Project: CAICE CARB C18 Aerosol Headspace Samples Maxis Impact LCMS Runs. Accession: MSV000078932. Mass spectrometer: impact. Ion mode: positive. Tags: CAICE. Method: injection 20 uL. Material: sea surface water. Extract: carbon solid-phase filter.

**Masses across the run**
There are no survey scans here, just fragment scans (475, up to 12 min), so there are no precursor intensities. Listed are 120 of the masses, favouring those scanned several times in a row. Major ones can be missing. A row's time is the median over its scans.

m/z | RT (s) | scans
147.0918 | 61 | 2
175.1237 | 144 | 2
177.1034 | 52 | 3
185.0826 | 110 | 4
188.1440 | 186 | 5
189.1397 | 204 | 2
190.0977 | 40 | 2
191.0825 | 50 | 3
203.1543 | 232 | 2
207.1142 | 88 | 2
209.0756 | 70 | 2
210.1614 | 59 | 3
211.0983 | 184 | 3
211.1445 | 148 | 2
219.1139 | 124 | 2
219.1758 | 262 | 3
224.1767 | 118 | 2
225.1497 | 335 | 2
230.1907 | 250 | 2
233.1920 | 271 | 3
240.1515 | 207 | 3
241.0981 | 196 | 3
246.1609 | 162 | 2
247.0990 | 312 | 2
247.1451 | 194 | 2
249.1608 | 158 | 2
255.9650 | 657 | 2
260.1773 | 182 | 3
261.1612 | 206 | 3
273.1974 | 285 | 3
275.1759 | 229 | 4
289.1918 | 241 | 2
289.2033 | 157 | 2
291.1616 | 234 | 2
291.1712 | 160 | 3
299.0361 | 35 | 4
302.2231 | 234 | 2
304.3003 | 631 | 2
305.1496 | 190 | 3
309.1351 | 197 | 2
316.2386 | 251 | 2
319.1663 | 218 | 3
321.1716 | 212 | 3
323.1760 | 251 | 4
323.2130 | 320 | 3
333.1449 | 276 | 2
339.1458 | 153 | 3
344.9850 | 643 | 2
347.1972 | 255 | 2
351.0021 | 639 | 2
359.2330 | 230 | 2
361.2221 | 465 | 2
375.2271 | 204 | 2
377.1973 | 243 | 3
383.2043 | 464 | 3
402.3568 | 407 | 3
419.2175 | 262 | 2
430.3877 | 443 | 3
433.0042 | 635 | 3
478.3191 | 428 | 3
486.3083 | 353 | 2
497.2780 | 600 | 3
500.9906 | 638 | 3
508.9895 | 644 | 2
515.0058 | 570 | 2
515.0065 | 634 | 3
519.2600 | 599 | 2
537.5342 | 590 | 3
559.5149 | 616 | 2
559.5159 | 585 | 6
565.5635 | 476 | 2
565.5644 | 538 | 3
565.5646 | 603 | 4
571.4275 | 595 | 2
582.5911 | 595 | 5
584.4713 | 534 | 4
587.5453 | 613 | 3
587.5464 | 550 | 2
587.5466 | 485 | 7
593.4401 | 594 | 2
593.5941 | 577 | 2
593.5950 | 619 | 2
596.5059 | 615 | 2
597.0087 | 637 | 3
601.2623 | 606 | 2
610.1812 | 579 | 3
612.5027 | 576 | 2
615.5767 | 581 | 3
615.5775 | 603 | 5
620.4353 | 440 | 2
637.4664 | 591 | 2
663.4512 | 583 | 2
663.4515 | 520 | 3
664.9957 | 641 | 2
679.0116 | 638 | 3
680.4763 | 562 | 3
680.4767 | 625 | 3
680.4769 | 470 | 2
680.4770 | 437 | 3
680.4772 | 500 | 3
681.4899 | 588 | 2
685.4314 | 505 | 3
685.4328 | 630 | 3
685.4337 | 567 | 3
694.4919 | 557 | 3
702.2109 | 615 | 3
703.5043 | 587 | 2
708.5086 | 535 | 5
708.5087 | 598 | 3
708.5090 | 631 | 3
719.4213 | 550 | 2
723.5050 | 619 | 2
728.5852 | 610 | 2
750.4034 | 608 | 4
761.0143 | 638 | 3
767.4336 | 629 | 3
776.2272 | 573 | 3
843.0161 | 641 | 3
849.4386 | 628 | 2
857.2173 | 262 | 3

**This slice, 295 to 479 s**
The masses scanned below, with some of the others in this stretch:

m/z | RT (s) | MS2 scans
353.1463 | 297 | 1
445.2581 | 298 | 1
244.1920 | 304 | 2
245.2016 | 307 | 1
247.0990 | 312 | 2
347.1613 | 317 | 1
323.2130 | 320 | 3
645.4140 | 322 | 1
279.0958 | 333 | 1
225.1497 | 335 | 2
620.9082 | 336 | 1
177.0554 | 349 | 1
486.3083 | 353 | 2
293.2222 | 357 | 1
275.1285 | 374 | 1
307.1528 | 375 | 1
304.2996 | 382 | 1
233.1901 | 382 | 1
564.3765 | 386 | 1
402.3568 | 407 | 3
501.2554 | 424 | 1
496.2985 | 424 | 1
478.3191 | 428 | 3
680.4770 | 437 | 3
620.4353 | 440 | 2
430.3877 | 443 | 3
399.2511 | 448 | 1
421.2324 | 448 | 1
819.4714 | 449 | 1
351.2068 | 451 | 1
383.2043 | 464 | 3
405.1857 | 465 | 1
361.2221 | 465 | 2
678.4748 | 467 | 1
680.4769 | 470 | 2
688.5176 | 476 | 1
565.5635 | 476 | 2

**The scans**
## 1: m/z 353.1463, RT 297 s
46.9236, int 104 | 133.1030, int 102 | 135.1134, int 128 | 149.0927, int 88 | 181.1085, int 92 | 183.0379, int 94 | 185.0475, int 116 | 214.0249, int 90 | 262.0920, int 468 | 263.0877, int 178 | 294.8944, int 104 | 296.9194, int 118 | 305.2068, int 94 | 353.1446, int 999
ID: Tentative composition C25H22P+. This scan alone may not settle the call.

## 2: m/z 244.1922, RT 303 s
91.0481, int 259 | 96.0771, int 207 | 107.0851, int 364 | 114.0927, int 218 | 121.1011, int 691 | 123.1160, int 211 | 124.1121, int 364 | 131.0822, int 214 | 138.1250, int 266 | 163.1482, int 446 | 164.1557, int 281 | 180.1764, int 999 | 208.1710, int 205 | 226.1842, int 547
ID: Neutral losses: H2O to 226.1842, 2 H2O to 208.1710, CH2O2 + H2O to 180.1764. Assigned ions: 180.1764 C12H22N+, 163.1482 C12H19+, 121.1011 C9H13+. Tentative composition C13H26NO3+.

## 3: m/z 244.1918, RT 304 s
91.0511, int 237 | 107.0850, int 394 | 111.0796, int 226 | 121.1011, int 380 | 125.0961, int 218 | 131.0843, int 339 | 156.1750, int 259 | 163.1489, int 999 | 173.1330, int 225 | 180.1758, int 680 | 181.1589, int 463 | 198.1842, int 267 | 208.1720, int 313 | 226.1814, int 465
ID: Neutral losses: H2O to 226.1814, 2 H2O to 208.1720, CH2O2 + H2O to 180.1758. Assigned ions: 180.1758 C12H22N+, 163.1489 C12H19+. Tentative composition C13H26NO3+.

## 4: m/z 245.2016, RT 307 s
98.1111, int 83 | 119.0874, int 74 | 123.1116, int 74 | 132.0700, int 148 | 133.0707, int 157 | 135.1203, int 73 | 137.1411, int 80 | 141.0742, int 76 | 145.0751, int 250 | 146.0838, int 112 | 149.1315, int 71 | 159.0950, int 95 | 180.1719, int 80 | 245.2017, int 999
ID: Ion formula C16H25N2+; adduct and structure open. This scan alone may not settle the call.

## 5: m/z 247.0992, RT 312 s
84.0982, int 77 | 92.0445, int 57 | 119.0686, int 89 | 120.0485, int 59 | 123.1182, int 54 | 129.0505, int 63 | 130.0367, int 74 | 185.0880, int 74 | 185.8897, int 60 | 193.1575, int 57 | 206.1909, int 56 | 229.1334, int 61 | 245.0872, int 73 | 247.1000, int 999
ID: Tentative composition C15H11N4+. This scan alone may not settle the call.

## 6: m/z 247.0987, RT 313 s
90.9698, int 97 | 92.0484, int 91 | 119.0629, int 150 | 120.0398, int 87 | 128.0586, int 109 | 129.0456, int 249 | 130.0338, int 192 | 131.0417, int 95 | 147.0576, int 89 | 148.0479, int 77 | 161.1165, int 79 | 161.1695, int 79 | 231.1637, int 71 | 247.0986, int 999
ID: Tentative composition C15H11N4+. This scan alone may not settle the call.

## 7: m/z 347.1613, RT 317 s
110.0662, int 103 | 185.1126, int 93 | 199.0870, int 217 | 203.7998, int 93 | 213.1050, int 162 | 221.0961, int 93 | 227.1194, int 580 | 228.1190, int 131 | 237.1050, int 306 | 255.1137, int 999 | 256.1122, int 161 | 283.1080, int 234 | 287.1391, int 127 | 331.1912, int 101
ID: Neutral losses: C2H4O2 to 287.1391. Candidate ion formulas, none certain: C15H27N2O5S+ 0.10. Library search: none.

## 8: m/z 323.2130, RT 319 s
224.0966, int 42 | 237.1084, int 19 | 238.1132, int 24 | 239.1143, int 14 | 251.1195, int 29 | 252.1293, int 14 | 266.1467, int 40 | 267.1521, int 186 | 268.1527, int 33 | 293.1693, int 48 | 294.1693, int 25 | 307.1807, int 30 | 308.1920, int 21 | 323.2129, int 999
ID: Neutral losses: C4H8 to 267.1521. Likely formula C21H26N2O ([M+H]+, ion C21H27N2O+). This scan alone may not settle the call.

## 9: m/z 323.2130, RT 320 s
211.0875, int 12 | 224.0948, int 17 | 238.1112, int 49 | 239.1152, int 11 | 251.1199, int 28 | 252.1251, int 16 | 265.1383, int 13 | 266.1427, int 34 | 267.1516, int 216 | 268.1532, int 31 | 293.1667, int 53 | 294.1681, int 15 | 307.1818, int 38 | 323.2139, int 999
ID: Assigned ions: 307.1818 C20H23N2O+, 293.1667 C19H21N2O+, 267.1516 C17H19N2O+, 251.1199 C16H15N2O+. Likely formula C21H26N2O ([M+H]+, ion C21H27N2O+).
Candidates for C21H26N2O [M+H]+, with the chance of each:
- 4-(1H-benzimidazol-2-yl)-2,6-ditert-butylphenol, CC(C)(C)c1cc(-c2nc3ccccc3[nH]2)cc(C(C)(C)C)c1O, p=0.48
- 2-(1H-benzimidazol-2-yl)-4,6-ditert-butylphenol, CC(C)(C)c1cc(-c2nc3ccccc3[nH]2)c(O)c(C(C)(C)C)c1, p=0.04
- not listed, p=0.48

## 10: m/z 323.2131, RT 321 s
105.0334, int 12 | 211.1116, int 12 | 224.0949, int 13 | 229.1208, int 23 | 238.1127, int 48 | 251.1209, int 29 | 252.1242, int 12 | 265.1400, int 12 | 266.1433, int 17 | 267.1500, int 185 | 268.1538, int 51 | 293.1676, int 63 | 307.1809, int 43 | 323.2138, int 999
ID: Fragment formulas: 307.1809 C20H23N2O+, 293.1676 C19H21N2O+, 267.1500 C17H19N2O+. Likely formula C21H26N2O ([M+H]+, ion C21H27N2O+).
Candidates for C21H26N2O [M+H]+, with the chance of each:
- 4-(1H-benzimidazol-2-yl)-2,6-ditert-butylphenol, CC(C)(C)c1cc(-c2nc3ccccc3[nH]2)cc(C(C)(C)C)c1O, p=0.48
- 2-(1H-benzimidazol-2-yl)-4,6-ditert-butylphenol, CC(C)(C)c1cc(-c2nc3ccccc3[nH]2)c(O)c(C(C)(C)C)c1, p=0.04
- not listed, p=0.48

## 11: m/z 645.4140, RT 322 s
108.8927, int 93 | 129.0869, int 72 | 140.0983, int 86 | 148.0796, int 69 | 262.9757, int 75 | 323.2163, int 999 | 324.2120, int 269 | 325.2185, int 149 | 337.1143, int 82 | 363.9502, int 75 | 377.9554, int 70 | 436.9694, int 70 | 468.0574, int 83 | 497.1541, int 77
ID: Appears at about the same time as scan 8, and together they fit one molecule, C21H26N2O, as [M+H]+ there and [2M+H]+ here. The ion is then C42H53N4O2+.

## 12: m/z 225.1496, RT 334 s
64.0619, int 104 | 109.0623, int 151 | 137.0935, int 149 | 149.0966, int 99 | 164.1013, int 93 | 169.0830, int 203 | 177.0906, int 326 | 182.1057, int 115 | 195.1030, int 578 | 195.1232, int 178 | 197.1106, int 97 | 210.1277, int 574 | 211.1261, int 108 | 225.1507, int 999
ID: Tentative composition C13H21O3+. This scan alone may not settle the call.

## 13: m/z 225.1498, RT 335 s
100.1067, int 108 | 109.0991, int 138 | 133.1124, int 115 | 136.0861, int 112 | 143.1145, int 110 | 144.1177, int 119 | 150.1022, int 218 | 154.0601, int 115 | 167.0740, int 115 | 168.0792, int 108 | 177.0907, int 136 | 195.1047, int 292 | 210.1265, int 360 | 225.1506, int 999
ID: Tentative composition C13H21O3+. This scan alone may not settle the call.

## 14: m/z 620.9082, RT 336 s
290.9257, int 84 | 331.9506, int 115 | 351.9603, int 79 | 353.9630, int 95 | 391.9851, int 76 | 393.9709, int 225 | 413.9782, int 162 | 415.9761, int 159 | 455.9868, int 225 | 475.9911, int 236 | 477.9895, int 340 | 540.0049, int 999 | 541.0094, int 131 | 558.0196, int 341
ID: Likely inorganic or metal-containing ion.

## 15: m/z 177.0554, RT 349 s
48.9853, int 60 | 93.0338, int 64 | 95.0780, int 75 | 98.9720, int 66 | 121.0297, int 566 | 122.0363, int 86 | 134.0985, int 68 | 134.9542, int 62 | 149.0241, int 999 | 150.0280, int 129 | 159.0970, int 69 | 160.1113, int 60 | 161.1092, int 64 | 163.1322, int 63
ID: Neutral losses: C2H4 to 149.0241. [M+H-H2O]+ of C10H10O4; best candidate, uncertain: Monoethyl phthalate, CCOC(=O)c1ccccc1C(=O)O. This scan alone may not settle the call.
Candidates for C10H10O4 [M+H-H2O]+, with the chance of each:
- Monoethyl phthalate, CCOC(=O)c1ccccc1C(=O)O, p=0.55
- not listed, p=0.45

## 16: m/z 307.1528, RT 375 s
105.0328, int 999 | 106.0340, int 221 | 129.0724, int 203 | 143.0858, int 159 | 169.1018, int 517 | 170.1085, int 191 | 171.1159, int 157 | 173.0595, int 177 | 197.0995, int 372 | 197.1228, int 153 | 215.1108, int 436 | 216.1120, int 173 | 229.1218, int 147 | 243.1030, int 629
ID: Peaks explained: 243.1030 C15H15O3+, 173.0595 C11H9O2+, 171.1159 C13H15+, 169.1018 C13H13+, 143.0858 C11H11+, 105.0328 C7H5O+. Ion formula C17H23O5+; adduct and structure open.

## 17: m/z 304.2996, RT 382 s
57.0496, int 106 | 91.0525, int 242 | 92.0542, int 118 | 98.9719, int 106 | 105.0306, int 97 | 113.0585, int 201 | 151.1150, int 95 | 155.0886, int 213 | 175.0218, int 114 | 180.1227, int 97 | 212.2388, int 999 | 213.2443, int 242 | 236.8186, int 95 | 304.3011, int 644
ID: Ion formula C21H38N+; adduct and structure open. Likely class: Benzene and substituted derivatives.

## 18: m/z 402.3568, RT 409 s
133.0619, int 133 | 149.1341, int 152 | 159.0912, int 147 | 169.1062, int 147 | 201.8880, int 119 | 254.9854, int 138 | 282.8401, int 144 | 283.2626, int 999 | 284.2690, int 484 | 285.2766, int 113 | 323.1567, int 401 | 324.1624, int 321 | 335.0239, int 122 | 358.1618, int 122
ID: Peaks explained: 285.2766 C18H37O2+, 283.2626 C18H35O2+, 149.1341 C11H17+. Tentative composition C23H48NO4+. Much of the strong signal is not assigned to this ion.

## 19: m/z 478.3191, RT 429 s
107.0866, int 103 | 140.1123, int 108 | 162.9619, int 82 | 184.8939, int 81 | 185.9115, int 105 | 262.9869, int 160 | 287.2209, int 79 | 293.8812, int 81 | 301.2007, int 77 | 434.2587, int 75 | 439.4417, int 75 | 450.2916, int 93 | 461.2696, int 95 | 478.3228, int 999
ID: Neutral losses: C2H4 to 450.2916. Low-mass fragments fit 107.0866 C8H11+. No formula scored well. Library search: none.

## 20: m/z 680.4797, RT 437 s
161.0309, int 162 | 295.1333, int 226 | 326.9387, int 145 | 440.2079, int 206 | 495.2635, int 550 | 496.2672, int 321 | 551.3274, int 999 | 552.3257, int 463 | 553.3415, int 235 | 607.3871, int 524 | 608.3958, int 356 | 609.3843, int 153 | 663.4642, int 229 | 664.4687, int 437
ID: Tentative composition C42H67NO4P+. This scan alone may not settle the call.

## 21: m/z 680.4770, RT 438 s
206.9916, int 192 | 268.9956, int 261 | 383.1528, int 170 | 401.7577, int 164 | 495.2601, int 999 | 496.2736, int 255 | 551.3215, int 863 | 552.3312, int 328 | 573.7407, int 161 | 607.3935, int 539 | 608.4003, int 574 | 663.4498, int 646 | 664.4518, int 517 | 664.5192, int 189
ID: Neutral losses: NH3 to 663.4498. Tentative composition C42H67NO4P+. This scan alone may not settle the call.

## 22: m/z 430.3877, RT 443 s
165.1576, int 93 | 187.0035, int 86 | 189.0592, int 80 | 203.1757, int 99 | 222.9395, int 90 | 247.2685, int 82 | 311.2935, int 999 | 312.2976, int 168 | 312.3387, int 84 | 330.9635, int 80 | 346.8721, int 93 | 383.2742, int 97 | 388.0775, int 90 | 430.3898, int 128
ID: Tentative composition C25H52NO4+.

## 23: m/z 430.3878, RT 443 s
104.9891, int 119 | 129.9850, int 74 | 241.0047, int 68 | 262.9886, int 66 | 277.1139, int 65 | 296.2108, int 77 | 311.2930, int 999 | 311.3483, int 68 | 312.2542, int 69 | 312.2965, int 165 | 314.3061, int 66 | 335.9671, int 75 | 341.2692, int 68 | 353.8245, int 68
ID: Assigned product ions: 314.3061 C19H40NO2+, 311.2930 C20H39O2+. Tentative composition C25H52NO4+.

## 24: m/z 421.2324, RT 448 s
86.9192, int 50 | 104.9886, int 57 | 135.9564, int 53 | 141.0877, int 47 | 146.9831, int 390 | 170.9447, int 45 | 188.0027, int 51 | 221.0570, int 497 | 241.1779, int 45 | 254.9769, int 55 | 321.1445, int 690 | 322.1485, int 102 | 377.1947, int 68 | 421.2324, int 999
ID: Assigned ions: 321.1445 C12H27NaO6P+, 141.0877 C6H14NaO2+. Tentative: Tri(butoxyethyl)phosphate (C18H39O7P, [M+Na]+), C(CC)COCCOP(=O)(OCCOCCCC)OCCOCCCC, or a close isomer. Belongs to Organic acids and derivatives > Organic phosphoric acids and derivatives.

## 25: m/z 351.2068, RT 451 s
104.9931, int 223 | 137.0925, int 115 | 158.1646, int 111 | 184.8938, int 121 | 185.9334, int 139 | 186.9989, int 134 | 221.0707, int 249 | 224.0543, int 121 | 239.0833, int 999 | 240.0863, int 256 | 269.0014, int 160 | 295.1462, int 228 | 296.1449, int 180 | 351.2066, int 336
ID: Neutral losses: C4H8 to 295.1462. Low-mass fragments fit 158.1646 C8H20N3+. No formula scored well. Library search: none.

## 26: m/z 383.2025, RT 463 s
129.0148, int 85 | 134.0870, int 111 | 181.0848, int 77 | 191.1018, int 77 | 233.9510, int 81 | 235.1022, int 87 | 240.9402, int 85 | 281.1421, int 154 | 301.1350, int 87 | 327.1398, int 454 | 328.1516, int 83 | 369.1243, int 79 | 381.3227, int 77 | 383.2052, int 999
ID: Neutral losses: C4H8 to 327.1398. Fragment formulas: 327.1398 C14H24NaO7+, 129.0148 C3H6NaO4+. [M+Na]+ of C18H32O7; best candidate, uncertain: Tributyl citrate, CCCCOC(=O)CC(O)(CC(=O)OCCCC)C(=O)OCCCC.

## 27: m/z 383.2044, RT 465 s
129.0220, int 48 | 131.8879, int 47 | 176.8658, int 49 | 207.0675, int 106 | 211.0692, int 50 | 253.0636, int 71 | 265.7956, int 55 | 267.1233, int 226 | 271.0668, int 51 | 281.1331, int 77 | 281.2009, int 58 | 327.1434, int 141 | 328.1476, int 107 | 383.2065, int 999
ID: Neutral losses: C4H8 to 327.1434. Assigned product ions: 327.1434 C14H24NaO7+, 267.1233 C12H20NaO5+. [M+Na]+ of C18H32O7; best candidate, uncertain: Tributyl citrate, CCCCOC(=O)CC(O)(CC(=O)OCCCC)C(=O)OCCCC.

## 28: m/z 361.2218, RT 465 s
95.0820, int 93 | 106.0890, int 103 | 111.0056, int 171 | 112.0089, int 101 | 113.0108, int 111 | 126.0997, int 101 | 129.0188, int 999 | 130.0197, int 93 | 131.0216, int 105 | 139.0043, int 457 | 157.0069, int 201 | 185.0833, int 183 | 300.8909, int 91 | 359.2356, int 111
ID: Comes out with scan 26, and the two masses fit one molecule, C18H32O7, as [M+Na]+ there and [M+H]+ here. [M+H]+ of C18H32O7; best candidate, uncertain: Tributyl citrate, CCCCOC(=O)CC(O)(CC(=O)OCCCC)C(=O)OCCCC. Likely class: Carboxylic acids and derivatives.
Candidates for C18H32O7 [M+H]+, with the chance of each:
- Tributyl citrate, CCCCOC(=O)CC(O)(CC(=O)OCCCC)C(=O)OCCCC, p=0.57
- CCCCOC(=O)CC(O)(CC(=O)OCC(C)C)C(=O)OCCCC, p=0.12
- tris(2-methylpropyl) 2-hydroxypropane-1,2,3-tricarboxylate, CC(C)COC(=O)CC(O)(CC(=O)OCC(C)C)C(=O)OCC(C)C, p=0.10
- not listed, p=0.21

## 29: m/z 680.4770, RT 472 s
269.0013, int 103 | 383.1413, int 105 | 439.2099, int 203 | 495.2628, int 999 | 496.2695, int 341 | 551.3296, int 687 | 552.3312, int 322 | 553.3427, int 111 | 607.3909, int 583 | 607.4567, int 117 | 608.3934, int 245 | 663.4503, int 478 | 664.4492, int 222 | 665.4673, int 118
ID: Neutral losses: NH3 to 663.4503. Tentative composition C42H67NO4P+. Likely class: Organic phosphoric acids and derivatives. This scan alone may not settle the call.

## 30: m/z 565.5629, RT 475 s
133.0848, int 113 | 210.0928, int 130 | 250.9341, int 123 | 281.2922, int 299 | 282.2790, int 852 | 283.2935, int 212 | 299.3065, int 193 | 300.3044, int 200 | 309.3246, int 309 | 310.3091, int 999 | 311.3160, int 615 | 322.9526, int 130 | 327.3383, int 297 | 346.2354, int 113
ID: Candidate ion formulas, none certain: C36H73N2O2+ 0.32. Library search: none.

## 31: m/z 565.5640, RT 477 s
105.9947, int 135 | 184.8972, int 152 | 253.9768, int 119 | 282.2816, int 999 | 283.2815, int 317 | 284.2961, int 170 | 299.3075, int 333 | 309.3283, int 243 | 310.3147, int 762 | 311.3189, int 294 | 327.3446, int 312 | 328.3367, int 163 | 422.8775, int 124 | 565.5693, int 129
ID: Tentative composition C36H73N2O2+. The call may need more than this one scan. Much of the strong signal is not assigned to this ion.

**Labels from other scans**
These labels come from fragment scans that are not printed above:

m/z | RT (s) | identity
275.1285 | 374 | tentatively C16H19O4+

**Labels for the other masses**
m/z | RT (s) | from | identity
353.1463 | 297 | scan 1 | tentatively C25H22P+
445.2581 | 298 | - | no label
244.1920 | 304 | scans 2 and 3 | tentatively C13H26NO3+
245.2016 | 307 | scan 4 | probably C16H25N2+
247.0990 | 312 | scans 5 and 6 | tentatively C15H11N4+
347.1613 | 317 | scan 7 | no label
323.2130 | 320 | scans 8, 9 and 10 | probably C21H26N2O [M+H]+
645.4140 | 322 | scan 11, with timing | probably [2M+H]+ of the molecule that gives 323.2130 (C21H26N2O)
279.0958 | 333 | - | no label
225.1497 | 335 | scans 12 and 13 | tentatively C13H21O3+
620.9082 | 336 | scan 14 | probably an inorganic or metal-containing ion
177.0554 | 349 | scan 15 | tentatively Monoethyl phthalate, C10H10O4 [M+H-H2O]+, usually a lab contaminant
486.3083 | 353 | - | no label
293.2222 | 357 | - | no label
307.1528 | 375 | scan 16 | C17H23O5+
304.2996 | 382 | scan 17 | C21H38N+
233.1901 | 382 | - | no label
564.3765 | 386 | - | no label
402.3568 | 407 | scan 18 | tentatively C23H48NO4+ (the spectrum may be mixed)
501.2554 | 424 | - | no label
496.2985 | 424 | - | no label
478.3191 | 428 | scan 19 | no label
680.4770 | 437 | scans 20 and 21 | tentatively C42H67NO4P+
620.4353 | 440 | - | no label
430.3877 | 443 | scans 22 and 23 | tentatively C25H52NO4+
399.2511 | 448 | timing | probably [M+H]+ of the molecule that gives 421.2324 (tentatively Tri(butoxyethyl)phosphate or an isomer), usually a lab contaminant
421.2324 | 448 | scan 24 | tentatively Tri(butoxyethyl)phosphate or an isomer, C18H39O7P [M+Na]+, usually a lab contaminant
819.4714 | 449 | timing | probably [2M+Na]+ of the molecule that gives 421.2324 (tentatively Tri(butoxyethyl)phosphate or an isomer), usually a lab contaminant
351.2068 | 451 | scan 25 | no label
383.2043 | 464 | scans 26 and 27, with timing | probably [M+Na]+ of the molecule that gives 361.2221 (tentatively Tributyl citrate), usually a lab contaminant
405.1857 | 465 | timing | probably [M+2Na-H]+ of the molecule that gives 361.2221 (tentatively Tributyl citrate), usually a lab contaminant
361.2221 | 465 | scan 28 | tentatively Tributyl citrate, C18H32O7 [M+H]+, usually a lab contaminant
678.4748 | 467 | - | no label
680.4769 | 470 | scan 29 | tentatively C42H67NO4P+
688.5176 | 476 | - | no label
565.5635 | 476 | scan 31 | tentatively C36H73N2O2+ (the spectrum may be mixed)

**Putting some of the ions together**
- At 320 s, 2 masses probably come from one molecule, C21H26N2O: 323.2130 [M+H]+ and 645.4140 [2M+H]+.
- At 448 s, 3 masses probably come from one molecule, tentatively Tri(butoxyethyl)phosphate or an isomer (C18H39O7P), usually a lab contaminant: 421.2324 [M+Na]+, 399.2511 [M+H]+ and 819.4714 [2M+Na]+.
- At 465 s, 3 masses probably come from one molecule, tentatively Tributyl citrate (C18H32O7), usually a lab contaminant: 361.2221 [M+H]+, 383.2043 [M+Na]+ and 405.1857 [M+2Na-H]+.